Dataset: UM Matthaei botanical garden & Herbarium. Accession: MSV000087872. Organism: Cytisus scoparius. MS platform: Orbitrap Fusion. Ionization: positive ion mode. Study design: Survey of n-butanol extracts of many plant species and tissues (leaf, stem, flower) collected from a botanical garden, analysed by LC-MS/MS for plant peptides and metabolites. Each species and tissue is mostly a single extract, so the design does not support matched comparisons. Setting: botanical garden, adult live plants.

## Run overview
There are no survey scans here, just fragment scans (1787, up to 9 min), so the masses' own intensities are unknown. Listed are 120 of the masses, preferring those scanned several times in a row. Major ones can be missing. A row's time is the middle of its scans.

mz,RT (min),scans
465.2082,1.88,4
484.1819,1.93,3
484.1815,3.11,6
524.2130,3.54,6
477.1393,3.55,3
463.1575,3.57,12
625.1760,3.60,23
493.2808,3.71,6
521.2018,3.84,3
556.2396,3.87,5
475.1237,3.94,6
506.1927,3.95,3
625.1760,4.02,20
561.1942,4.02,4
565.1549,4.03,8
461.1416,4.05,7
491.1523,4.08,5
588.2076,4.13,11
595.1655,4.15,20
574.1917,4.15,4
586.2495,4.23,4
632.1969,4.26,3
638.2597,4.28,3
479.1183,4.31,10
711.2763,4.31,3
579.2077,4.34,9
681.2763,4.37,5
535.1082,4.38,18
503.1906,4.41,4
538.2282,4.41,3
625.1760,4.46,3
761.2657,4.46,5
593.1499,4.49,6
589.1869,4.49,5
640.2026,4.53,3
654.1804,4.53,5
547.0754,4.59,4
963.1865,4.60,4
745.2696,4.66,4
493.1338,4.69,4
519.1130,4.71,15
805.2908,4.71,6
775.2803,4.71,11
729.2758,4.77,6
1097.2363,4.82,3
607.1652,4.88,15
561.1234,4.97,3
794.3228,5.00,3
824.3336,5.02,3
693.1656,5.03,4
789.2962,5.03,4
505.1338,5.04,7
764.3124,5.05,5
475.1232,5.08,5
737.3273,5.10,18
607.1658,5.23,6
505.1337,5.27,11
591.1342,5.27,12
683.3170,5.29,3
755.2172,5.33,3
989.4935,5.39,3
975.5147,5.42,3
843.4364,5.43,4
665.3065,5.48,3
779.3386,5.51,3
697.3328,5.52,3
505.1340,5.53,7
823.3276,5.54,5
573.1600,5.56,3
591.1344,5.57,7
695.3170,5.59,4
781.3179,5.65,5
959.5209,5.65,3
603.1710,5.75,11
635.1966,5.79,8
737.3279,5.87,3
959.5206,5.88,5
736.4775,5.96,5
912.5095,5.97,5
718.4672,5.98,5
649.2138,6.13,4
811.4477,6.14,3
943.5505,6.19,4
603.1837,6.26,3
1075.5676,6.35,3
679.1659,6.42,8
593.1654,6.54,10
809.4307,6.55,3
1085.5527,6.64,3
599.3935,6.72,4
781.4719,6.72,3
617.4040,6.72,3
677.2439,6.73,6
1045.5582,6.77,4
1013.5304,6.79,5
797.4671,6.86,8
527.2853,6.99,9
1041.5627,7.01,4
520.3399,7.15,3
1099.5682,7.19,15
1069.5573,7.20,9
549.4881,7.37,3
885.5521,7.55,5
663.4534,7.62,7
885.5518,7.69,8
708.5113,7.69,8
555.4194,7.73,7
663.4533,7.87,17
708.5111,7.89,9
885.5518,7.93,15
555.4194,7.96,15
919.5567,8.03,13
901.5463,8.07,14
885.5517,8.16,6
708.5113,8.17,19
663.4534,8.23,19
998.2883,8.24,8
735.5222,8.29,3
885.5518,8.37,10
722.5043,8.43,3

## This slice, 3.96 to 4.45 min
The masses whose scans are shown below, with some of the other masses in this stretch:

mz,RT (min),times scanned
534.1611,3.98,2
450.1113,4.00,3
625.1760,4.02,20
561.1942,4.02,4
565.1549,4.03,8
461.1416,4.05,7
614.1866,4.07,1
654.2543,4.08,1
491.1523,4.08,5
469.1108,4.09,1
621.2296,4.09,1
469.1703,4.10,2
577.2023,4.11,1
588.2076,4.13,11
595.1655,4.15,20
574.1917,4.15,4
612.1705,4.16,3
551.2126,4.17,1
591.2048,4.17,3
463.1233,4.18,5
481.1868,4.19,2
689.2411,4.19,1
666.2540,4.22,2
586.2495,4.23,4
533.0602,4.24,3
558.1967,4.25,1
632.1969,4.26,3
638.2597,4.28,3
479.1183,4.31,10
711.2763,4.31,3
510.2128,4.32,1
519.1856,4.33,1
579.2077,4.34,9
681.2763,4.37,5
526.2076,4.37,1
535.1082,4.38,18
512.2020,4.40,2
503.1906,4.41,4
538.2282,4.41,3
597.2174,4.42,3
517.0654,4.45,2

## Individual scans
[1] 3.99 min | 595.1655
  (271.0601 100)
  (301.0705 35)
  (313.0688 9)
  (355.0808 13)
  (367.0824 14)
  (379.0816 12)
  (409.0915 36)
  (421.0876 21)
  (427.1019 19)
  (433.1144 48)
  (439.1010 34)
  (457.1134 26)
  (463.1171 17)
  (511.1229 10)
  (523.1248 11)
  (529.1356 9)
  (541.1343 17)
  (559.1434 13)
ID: Ion formula C27H31O15+; adduct and structure open.
Fragment ions:
559.1434 C27H27O13+ loss of 2 H2O
541.1343 C27H25O12+ loss of 3 H2O
529.1356 C26H25O12+
523.1248 C27H23O11+
511.1229 C26H23O11+
457.1134 C23H21O10+ loss of C4H10O5
433.1144 C21H21O10+ loss of C6H10O5
427.1019 C22H19O9+ loss of C5H12O6
367.0824 C20H15O7+
355.0808 C19H15O7+
301.0705 C16H13O6+
271.0601 C15H11O5+

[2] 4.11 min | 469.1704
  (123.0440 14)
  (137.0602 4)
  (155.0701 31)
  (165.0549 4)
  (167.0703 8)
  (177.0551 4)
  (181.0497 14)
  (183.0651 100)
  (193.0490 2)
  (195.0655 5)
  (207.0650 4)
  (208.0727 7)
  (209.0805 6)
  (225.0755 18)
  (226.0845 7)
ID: Ion formula C22H29O11+; adduct and structure open.
Fragment ions:
225.0755 C11H13O5+
209.0805 C11H13O4+
195.0655 C10H11O4+
183.0651 C9H11O4+
181.0497 C9H9O4+
167.0703 C9H11O3+
155.0701 C8H11O3+
123.0440 C7H7O2+

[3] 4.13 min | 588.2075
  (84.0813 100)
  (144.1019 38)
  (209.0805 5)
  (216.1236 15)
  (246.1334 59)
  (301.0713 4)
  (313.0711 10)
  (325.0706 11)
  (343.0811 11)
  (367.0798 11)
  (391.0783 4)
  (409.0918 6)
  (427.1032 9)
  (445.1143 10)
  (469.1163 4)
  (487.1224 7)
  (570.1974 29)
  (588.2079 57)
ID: Ion formula C29H34NO12+; adduct and structure open.
Fragment ions:
588.2079 precursor
570.1974 C29H32NO11+ loss of H2O
487.1224 C24H23O11+ loss of C5H11NO
445.1143 C22H21O10+ loss of C7H13NO2
427.1032 C22H19O9+ loss of C7H15NO3
409.0918 C22H17O8+ loss of C7H17NO4
367.0798 C20H15O7+
343.0811 C18H15O7+
325.0706 C18H13O6+
313.0711 C17H13O6+
246.1334 C11H20NO5+
216.1236 C10H18NO4+
209.0805 C11H13O4+
144.1019 C7H14NO2+
84.0813 C5H10N+

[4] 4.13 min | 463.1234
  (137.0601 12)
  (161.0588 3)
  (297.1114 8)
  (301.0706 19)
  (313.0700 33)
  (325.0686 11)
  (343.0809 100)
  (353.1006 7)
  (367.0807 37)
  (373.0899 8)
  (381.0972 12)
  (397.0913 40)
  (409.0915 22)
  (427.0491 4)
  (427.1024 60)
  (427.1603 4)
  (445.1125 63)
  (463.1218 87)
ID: Ion formula C22H23O11+; adduct and structure open. Likely class: Flavonoids.
Fragment ions:
463.1218 precursor
445.1125 C22H21O10+ loss of H2O
427.1024 C22H19O9+ loss of 2 H2O
409.0915 C22H17O8+ loss of 3 H2O
397.0913 C21H17O8+
381.0972 C21H17O7+
367.0807 C20H15O7+
353.1006 C20H17O6+ loss of C2H6O5
343.0809 C18H15O7+ loss of C4H8O4
313.0700 C17H13O6+ loss of C5H10O5
301.0706 C16H13O6+ loss of C6H10O5
297.1114 C18H17O4+ loss of C4H6O7
137.0601 C8H9O2+

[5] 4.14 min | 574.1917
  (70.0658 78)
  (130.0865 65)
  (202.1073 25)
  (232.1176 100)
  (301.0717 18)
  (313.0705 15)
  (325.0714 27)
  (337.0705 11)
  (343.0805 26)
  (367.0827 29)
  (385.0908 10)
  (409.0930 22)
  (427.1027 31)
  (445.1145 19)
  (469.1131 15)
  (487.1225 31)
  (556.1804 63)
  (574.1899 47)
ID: Ion formula C28H32NO12+; adduct and structure open.
Fragment ions:
574.1899 precursor
556.1804 C28H30NO11+ loss of H2O
487.1225 C24H23O11+ loss of C4H9NO
469.1131 C24H21O10+ loss of C4H11NO2
445.1145 C22H21O10+ loss of C6H11NO2
427.1027 C22H19O9+ loss of C6H13NO3
409.0930 C22H17O8+ loss of C6H15NO4
385.0908 C20H17O8+ loss of C8H15NO4
367.0827 C20H15O7+
343.0805 C18H15O7+
337.0705 C19H13O6+
325.0714 C18H13O6+
313.0705 C17H13O6+
301.0717 C16H13O6+
232.1176 C10H18NO5+
202.1073 C9H16NO4+
130.0865 C6H12NO2+
70.0658 C4H8N+

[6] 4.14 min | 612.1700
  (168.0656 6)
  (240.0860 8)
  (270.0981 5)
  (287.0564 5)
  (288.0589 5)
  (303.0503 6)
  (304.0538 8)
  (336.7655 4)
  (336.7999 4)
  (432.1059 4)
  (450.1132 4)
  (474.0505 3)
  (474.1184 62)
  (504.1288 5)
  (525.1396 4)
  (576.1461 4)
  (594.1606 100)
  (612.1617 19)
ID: Mass differences fit H2O to 594.1606. Low-mass fragments fit 168.0656 C8H10NO3+. Ranked ion formulas (unconfirmed): C30H35BrN3O6+, score 0.15. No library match.

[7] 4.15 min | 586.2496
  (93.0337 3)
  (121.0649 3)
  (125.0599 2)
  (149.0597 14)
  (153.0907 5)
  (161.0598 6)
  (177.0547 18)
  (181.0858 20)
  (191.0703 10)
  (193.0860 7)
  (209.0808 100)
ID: [M+NH4]+ of C27H36O13; a weak lead is Citrusin B, COc1cc(C(O)C(CO)Oc2c(OC)cc(C=CCO)cc2OC)ccc1OC1OC(CO)C(O)C(O)C1O or something close to it.
Fragment ions:
209.0808 C11H13O4+
193.0860 C11H13O3+
191.0703 C11H11O3+
181.0858 C10H13O3+
177.0547 C10H9O3+
161.0598 C10H9O2+
153.0907 C9H13O2+
149.0597 C9H9O2+
Chance of each structure for C27H36O13 [M+NH4]+:
Citrusin B, COc1cc(C(O)C(CO)Oc2c(OC)cc(C=CCO)cc2OC)ccc1OC1OC(CO)C(O)C(O)C1O 30%
Guaiacylglycerol beta-sinapyl ether 7-O-glucoside, COc1cc(C(OC2OC(CO)C(O)C(O)C2O)C(CO)Oc2c(OC)cc(C=CCO)cc2OC)ccc1O 11%
COc1cc(C(O)C(CO)Oc2c(OC)cc(C=CCOC3OC(CO)C(O)C(O)C3O)cc2OC)ccc1O 3%
not listed 56%

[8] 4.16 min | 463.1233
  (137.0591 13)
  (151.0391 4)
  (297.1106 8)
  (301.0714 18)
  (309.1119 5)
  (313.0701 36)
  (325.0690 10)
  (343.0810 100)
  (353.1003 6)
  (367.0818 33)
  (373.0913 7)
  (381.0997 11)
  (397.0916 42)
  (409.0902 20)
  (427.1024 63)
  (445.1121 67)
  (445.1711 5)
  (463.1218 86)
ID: Ion formula C22H23O11+; adduct and structure open. Likely class: Flavonoids.
Fragment ions:
463.1218 precursor
445.1121 C22H21O10+ loss of H2O
427.1024 C22H19O9+ loss of 2 H2O
409.0902 C22H17O8+ loss of 3 H2O
397.0916 C21H17O8+
373.0913 C19H17O8+ loss of C3H6O3
367.0818 C20H15O7+
353.1003 C20H17O6+ loss of C2H6O5
343.0810 C18H15O7+ loss of C4H8O4
313.0701 C17H13O6+ loss of C5H10O5
309.1119 C19H17O4+ loss of C3H6O7
301.0714 C16H13O6+ loss of C6H10O5
151.0391 C8H7O3+
137.0591 C8H9O2+

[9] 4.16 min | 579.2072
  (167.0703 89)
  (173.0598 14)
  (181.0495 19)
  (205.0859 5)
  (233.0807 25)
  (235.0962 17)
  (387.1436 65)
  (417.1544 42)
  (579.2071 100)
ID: Ion formula C28H35O13+; adduct and structure open. Likely class: Lignan glycosides.
Fragment ions:
579.2071 precursor
417.1544 C22H25O8+ loss of C6H10O5
387.1436 C21H23O7+ loss of C7H12O6
235.0962 C13H15O4+
233.0807 C13H13O4+
205.0859 C12H13O3+
181.0495 C9H9O4+
173.0598 C11H9O2+
167.0703 C9H11O3+

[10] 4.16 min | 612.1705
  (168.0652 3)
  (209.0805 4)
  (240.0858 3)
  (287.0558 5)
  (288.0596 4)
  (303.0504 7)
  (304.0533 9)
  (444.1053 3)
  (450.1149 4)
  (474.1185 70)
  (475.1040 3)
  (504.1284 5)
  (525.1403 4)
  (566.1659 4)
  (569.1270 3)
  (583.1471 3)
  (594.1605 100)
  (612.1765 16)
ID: Level 4: C30H29NO13 | [M+H]+.
Fragment ions:
612.1765 precursor
594.1605 C30H28NO12+ loss of H2O
504.1284 C27H22NO9+ loss of C3H8O4
474.1185 C26H20NO8+ loss of C4H10O5
303.0504 C15H11O7+
287.0558 C15H11O6+
209.0805 C11H13O4+

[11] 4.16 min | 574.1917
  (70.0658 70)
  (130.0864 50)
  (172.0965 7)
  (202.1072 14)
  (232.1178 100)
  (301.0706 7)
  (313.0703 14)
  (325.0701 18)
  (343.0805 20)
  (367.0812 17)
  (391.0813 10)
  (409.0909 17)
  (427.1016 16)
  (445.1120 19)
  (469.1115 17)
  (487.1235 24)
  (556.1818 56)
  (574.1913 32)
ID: Ion formula C28H32NO12+; adduct and structure open.
Fragment ions:
574.1913 precursor
556.1818 C28H30NO11+ loss of H2O
487.1235 C24H23O11+ loss of C4H9NO
469.1115 C24H21O10+ loss of C4H11NO2
445.1120 C22H21O10+ loss of C6H11NO2
427.1016 C22H19O9+ loss of C6H13NO3
409.0909 C22H17O8+ loss of C6H15NO4
367.0812 C20H15O7+
343.0805 C18H15O7+
325.0701 C18H13O6+
313.0703 C17H13O6+
301.0706 C16H13O6+
232.1178 C10H18NO5+
202.1072 C9H16NO4+
172.0965 C8H14NO3+
130.0864 C6H12NO2+
70.0658 C4H8N+

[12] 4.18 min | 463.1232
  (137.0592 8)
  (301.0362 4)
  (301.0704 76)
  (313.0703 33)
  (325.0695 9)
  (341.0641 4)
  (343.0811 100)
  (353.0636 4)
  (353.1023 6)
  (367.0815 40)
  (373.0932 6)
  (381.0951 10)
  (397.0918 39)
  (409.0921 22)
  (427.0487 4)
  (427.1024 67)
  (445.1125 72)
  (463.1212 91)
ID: Ion formula C22H23O11+; adduct and structure open.
Fragment ions:
463.1212 precursor
445.1125 C22H21O10+ loss of H2O
427.1024 C22H19O9+ loss of 2 H2O
409.0921 C22H17O8+ loss of 3 H2O
397.0918 C21H17O8+
381.0951 C21H17O7+
373.0932 C19H17O8+ loss of C3H6O3
367.0815 C20H15O7+
353.1023 C20H17O6+ loss of C2H6O5
343.0811 C18H15O7+ loss of C4H8O4
325.0695 C18H13O6+ loss of C4H10O5
313.0703 C17H13O6+ loss of C5H10O5
301.0704 C16H13O6+ loss of C6H10O5
137.0592 C8H9O2+

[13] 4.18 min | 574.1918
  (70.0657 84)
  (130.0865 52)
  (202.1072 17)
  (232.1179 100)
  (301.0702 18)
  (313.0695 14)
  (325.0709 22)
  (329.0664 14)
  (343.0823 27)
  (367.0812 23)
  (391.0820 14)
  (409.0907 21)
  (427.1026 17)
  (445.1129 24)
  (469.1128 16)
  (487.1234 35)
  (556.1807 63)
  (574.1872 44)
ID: Ion formula C28H32NO12+; adduct and structure open.
Fragment ions:
574.1872 precursor
556.1807 C28H30NO11+ loss of H2O
487.1234 C24H23O11+ loss of C4H9NO
469.1128 C24H21O10+ loss of C4H11NO2
445.1129 C22H21O10+ loss of C6H11NO2
427.1026 C22H19O9+ loss of C6H13NO3
409.0907 C22H17O8+ loss of C6H15NO4
367.0812 C20H15O7+
343.0823 C18H15O7+
329.0664 C17H13O7+
325.0709 C18H13O6+
313.0695 C17H13O6+
301.0702 C16H13O6+
232.1179 C10H18NO5+
202.1072 C9H16NO4+
130.0865 C6H12NO2+
70.0657 C4H8N+

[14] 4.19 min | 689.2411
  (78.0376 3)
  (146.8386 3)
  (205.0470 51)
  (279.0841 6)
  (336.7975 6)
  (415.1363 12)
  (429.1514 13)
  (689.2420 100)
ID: Ion C32H42NaO15+, likely [M+Na]+ of C32H42O15; structure open.
Fragment ions:
689.2420 precursor
429.1514 C21H26NaO8+
415.1363 C20H24NaO8+
279.0841 C12H16NaO6+
205.0470 C9H10NaO4+
Chance of each structure for C32H42O15 [M+Na]+:
COc1cc(C(O)C(CO)Oc2c(OC)cc(C(O)C(CO)Oc3c(OC)cc(C(O)C(O)CO)cc3OC)cc2OC)ccc1O (in silico) 13%
not listed 87%

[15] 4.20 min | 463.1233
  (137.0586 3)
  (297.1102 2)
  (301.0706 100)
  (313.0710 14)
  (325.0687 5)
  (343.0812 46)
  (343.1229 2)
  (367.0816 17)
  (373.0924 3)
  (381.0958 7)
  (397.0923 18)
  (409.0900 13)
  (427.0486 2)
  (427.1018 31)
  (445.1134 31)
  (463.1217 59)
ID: Ion formula C22H23O11+; adduct and structure open. Likely class: Flavonoids.
Fragment ions:
463.1217 precursor
445.1134 C22H21O10+ loss of H2O
427.1018 C22H19O9+ loss of 2 H2O
409.0900 C22H17O8+ loss of 3 H2O
397.0923 C21H17O8+
381.0958 C21H17O7+
367.0816 C20H15O7+
343.0812 C18H15O7+ loss of C4H8O4
313.0710 C17H13O6+ loss of C5H10O5
301.0706 C16H13O6+ loss of C6H10O5

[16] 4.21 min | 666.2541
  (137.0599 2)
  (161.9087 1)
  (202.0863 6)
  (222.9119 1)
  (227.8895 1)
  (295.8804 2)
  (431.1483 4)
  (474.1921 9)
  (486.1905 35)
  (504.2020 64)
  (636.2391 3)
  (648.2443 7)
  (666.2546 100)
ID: Mass differences fit H2O to 648.2443, C6H10O5 to 504.2020, C6H12O6 to 486.1905. Ranked ion formulas (unconfirmed): C35H40NO12+, score 0.84; C33H41NNaO12+, score 0.15. Assuming C35H40NO12+: assigned product ions: 648.2443 C35H38NO11+, 504.2020 C29H30NO7+, 486.1905 C29H28NO6+, 474.1921 C28H28NO6+, 431.1483 C26H23O6+, 202.0863 C12H12NO2+. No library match.

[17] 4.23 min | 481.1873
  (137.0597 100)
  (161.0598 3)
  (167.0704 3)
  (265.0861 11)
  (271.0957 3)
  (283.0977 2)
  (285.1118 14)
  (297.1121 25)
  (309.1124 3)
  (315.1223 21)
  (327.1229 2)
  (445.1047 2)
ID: Tentative composition C27H29O8+.
Fragment ions:
315.1223 C18H19O5+ loss of C9H10O3
297.1121 C18H17O4+ loss of C9H12O4
285.1118 C17H17O4+ loss of C10H12O4
265.0861 C17H13O3+
137.0597 C8H9O2+

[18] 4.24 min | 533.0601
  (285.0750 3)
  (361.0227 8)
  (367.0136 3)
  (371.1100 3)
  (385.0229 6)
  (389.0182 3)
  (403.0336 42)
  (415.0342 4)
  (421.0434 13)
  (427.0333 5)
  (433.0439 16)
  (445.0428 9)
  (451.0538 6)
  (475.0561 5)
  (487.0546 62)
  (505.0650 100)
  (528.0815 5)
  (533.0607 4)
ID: Mass differences fit CO to 505.0650, CH2O2 to 487.0546. No formula scored well. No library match.

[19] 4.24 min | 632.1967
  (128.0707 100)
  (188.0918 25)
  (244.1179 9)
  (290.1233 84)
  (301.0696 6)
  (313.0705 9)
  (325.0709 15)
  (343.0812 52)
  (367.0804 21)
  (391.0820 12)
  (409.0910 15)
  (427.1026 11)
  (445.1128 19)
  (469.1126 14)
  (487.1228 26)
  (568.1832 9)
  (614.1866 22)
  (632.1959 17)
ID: Ion C30H34NO14+, likely [M+H]+ of C30H33NO14; structure open.
Fragment ions:
632.1959 precursor
614.1866 C30H32NO13+ loss of H2O
568.1832 C29H30NO11+ loss of CH2O2 + H2O
487.1228 C24H23O11+ loss of C6H11NO3
469.1126 C24H21O10+ loss of C6H13NO4
445.1128 C22H21O10+ loss of C8H13NO4
427.1026 C22H19O9+
409.0910 C22H17O8+
391.0820 C22H15O7+
367.0804 C20H15O7+
343.0812 C18H15O7+
325.0709 C18H13O6+
313.0705 C17H13O6+
301.0696 C16H13O6+
290.1233 C12H20NO7+
244.1179 C11H18NO5+
188.0918 C8H14NO4+
128.0707 C6H10NO2+

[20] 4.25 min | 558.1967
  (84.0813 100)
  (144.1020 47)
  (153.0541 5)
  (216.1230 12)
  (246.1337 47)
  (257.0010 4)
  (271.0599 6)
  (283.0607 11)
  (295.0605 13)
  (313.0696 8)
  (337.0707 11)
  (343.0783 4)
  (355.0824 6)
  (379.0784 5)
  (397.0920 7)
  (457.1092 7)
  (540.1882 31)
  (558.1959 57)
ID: Tentative composition C28H32NO11+.
Fragment ions:
558.1959 precursor
540.1882 C28H30NO10+ loss of H2O
397.0920 C21H17O8+ loss of C7H15NO3
355.0824 C19H15O7+
337.0707 C19H13O6+
313.0696 C17H13O6+
295.0605 C17H11O5+
283.0607 C16H11O5+
271.0599 C15H11O5+
246.1337 C11H20NO5+
216.1230 C10H18NO4+
153.0541 C8H9O3+
144.1020 C7H14NO2+
84.0813 C5H10N+

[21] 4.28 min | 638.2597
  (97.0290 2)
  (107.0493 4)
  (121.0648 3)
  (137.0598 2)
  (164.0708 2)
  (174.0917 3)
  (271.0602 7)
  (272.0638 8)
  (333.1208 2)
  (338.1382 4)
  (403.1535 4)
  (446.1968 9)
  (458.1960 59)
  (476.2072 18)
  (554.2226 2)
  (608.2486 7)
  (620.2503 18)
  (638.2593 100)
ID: Tentative composition C34H40NO11+.
Fragment ions:
638.2593 precursor
620.2503 C34H38NO10+ loss of H2O
608.2486 C33H38NO10+ loss of CH2O
476.2072 C28H30NO6+ loss of C6H10O5
458.1960 C28H28NO5+ loss of C6H12O6
446.1968 C27H28NO5+ loss of C7H12O6
403.1535 C25H23O5+
338.1382 C20H20NO4+
271.0602 C15H11O5+
174.0917 C11H12NO+
137.0598 C8H9O2+
121.0648 C8H9O+
107.0493 C7H7O+

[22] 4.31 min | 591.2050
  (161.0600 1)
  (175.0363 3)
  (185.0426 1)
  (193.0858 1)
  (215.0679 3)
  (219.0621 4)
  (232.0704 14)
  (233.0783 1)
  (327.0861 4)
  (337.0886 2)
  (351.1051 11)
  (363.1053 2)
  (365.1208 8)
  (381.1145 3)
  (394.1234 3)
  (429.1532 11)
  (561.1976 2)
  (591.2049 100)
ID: Comes out with scan 7, and together they fit one molecule, C27H36O13, as [M+NH4]+ there and [M+Na]+ here. [M+Na]+ of C27H36O13; a weak lead is Citrusin B, COc1cc(C(O)C(CO)Oc2c(OC)cc(C=CCO)cc2OC)ccc1OC1OC(CO)C(O)C(O)C1O or something close to it. Likely class: Lignan glycosides.
Fragment ions:
591.2049 precursor
429.1532 C21H26NaO8+ loss of C6H10O5
394.1234 C17H23NaO9+•
381.1145 C16H22NaO9+
365.1208 C16H22NaO8+
363.1053 C16H20NaO8+
351.1051 C15H20NaO8+
337.0886 C14H18NaO8+
327.0861 C18H15O6+
233.0783 C11H14NaO4+
232.0704 C11H13NaO4+•
219.0621 C10H12NaO4+
215.0679 C11H12NaO3+
193.0858 C11H13O3+
185.0426 C6H10NaO5+
175.0363 C8H8NaO3+
161.0600 C10H9O2+

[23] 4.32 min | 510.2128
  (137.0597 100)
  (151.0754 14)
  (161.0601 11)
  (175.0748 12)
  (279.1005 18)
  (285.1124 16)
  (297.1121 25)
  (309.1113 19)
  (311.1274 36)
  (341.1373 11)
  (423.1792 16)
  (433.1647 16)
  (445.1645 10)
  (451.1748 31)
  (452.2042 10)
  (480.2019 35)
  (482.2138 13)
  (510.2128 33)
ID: Tentative composition C28H32NO8+.
Fragment ions:
510.2128 precursor
480.2019 C27H30NO7+ loss of CH2O
451.1748 C26H27O7+ loss of C2H5NO
445.1645 C27H25O6+
433.1647 C26H25O6+ loss of C2H7NO2
423.1792 C25H27O6+ loss of C3H5NO2
341.1373 C20H21O5+ loss of C8H11NO3
311.1274 C19H19O4+ loss of C9H13NO4
309.1113 C19H17O4+
297.1121 C18H17O4+
285.1124 C17H17O4+
279.1005 C18H15O3+
175.0748 C11H11O2+
161.0601 C10H9O2+
151.0754 C9H11O2+
137.0597 C8H9O2+

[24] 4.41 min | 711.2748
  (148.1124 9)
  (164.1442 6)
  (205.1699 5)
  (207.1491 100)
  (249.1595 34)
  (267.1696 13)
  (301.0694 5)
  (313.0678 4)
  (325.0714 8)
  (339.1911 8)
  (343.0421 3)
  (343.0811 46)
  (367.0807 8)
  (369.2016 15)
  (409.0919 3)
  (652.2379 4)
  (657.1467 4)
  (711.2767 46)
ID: Low-mass fragments fit 148.1124 C10H14N+. Ranked ion formulas (unconfirmed): C36H43N2O13+, score 0.16. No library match.

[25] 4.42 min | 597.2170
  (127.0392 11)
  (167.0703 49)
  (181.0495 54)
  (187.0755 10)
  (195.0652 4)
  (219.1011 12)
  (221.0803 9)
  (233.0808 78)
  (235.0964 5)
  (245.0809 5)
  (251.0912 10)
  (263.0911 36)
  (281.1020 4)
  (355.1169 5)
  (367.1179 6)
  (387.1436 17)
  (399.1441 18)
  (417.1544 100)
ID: [M+H]+ of C28H36O14; a weak lead is COc1cc(C(=O)C2COC(c3cc(OC)c(OC4OC(CO)C(O)C(O)C4O)c(OC)c3)C2CO)cc(OC)c1O or something close to it. Likely class: Lignan glycosides.
Fragment ions:
417.1544 C22H25O8+ loss of C6H12O6
399.1441 C22H23O7+ loss of C6H14O7
387.1436 C21H23O7+
355.1169 C20H19O6+
263.0911 C14H15O5+
251.0912 C13H15O5+
245.0809 C14H13O4+
235.0964 C13H15O4+
233.0808 C13H13O4+
221.0803 C12H13O4+
219.1011 C13H15O3+
195.0652 C10H11O4+
187.0755 C12H11O2+
181.0495 C9H9O4+
167.0703 C9H11O3+
127.0392 C6H7O3+

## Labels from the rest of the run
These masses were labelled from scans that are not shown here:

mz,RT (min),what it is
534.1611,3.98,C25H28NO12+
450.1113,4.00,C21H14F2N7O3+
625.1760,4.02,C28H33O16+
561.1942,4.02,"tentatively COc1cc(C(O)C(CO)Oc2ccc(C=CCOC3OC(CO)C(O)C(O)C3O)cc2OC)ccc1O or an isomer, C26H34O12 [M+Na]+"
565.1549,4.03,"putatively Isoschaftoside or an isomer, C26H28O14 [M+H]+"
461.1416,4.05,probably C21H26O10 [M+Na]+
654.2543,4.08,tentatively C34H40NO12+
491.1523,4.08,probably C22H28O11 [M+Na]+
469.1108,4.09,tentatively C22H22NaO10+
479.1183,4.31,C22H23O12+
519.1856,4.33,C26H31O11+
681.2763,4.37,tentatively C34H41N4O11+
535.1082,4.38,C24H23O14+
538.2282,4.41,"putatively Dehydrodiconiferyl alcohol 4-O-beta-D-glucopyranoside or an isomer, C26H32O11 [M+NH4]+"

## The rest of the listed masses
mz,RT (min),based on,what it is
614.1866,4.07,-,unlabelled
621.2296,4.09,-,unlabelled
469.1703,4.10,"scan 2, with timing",probably [M+H]+ of the molecule that gives 491.1523 (C22H28O11)
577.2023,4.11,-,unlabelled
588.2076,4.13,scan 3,C29H34NO12+
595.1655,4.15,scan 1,C27H31O15+
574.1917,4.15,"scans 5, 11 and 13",C28H32NO12+
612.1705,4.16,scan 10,probably C30H29NO13 [M+H]+
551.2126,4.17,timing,probably [M+H-H2O]+ of the molecule that gives 586.2495 (tentatively Citrusin B or an isomer)
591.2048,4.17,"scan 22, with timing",probably [M+Na]+ of the molecule that gives 586.2495 (tentatively Citrusin B or an isomer)
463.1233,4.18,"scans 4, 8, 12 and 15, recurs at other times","C22H23O11+ (perhaps background, or a peak's tail)"
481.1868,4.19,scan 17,tentatively C27H29O8+
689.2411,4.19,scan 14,probably C32H42O15 [M+Na]+
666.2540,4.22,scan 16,unlabelled
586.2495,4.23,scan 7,"tentatively Citrusin B or an isomer, C27H36O13 [M+NH4]+"
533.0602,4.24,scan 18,unlabelled
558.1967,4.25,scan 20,tentatively C28H32NO11+
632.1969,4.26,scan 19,probably C30H33NO14 [M+H]+
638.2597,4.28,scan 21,tentatively C34H40NO11+
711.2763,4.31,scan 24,unlabelled
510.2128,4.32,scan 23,tentatively C28H32NO8+
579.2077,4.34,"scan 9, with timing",probably [M+H-H2O]+ of the molecule that gives 597.2174 (C28H36O14)
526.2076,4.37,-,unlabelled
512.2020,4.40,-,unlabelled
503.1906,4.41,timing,probably [M+H-H2O]+ of the molecule that gives 538.2282 (C26H32O11)
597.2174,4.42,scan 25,"tentatively COc1cc(C(=O)C2COC(c3cc(OC)c(OC4OC(CO)C(O)C(O)C4O)c(OC)c3)C2CO)cc(OC)c1O or an isomer, C28H36O14 [M+H]+"
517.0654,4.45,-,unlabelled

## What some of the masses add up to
- At 4.08 min, 2 masses probably come from one molecule, C22H28O11: 491.1523 [M+Na]+ and 469.1703 [M+H]+.
- At 4.23 min, 3 masses probably come from one molecule, tentatively Citrusin B or an isomer (C27H36O13): 586.2495 [M+NH4]+, 591.2048 [M+Na]+ and 551.2126 [M+H-H2O]+.
- At 4.41 min, 2 masses probably come from one molecule, putatively Dehydrodiconiferyl alcohol 4-O-beta-D-glucopyranoside or an isomer (C26H32O11): 538.2282 [M+NH4]+ and 503.1906 [M+H-H2O]+.
- At 4.42 min, 2 masses probably come from one molecule, tentatively COc1cc(C(=O)C2COC(c3cc(OC)c(OC4OC(CO)C(O)C(O)C4O)c(OC)c3)C2CO)cc(OC)c1O or an isomer (C28H36O14): 597.2174 [M+H]+ and 579.2077 [M+H-H2O]+.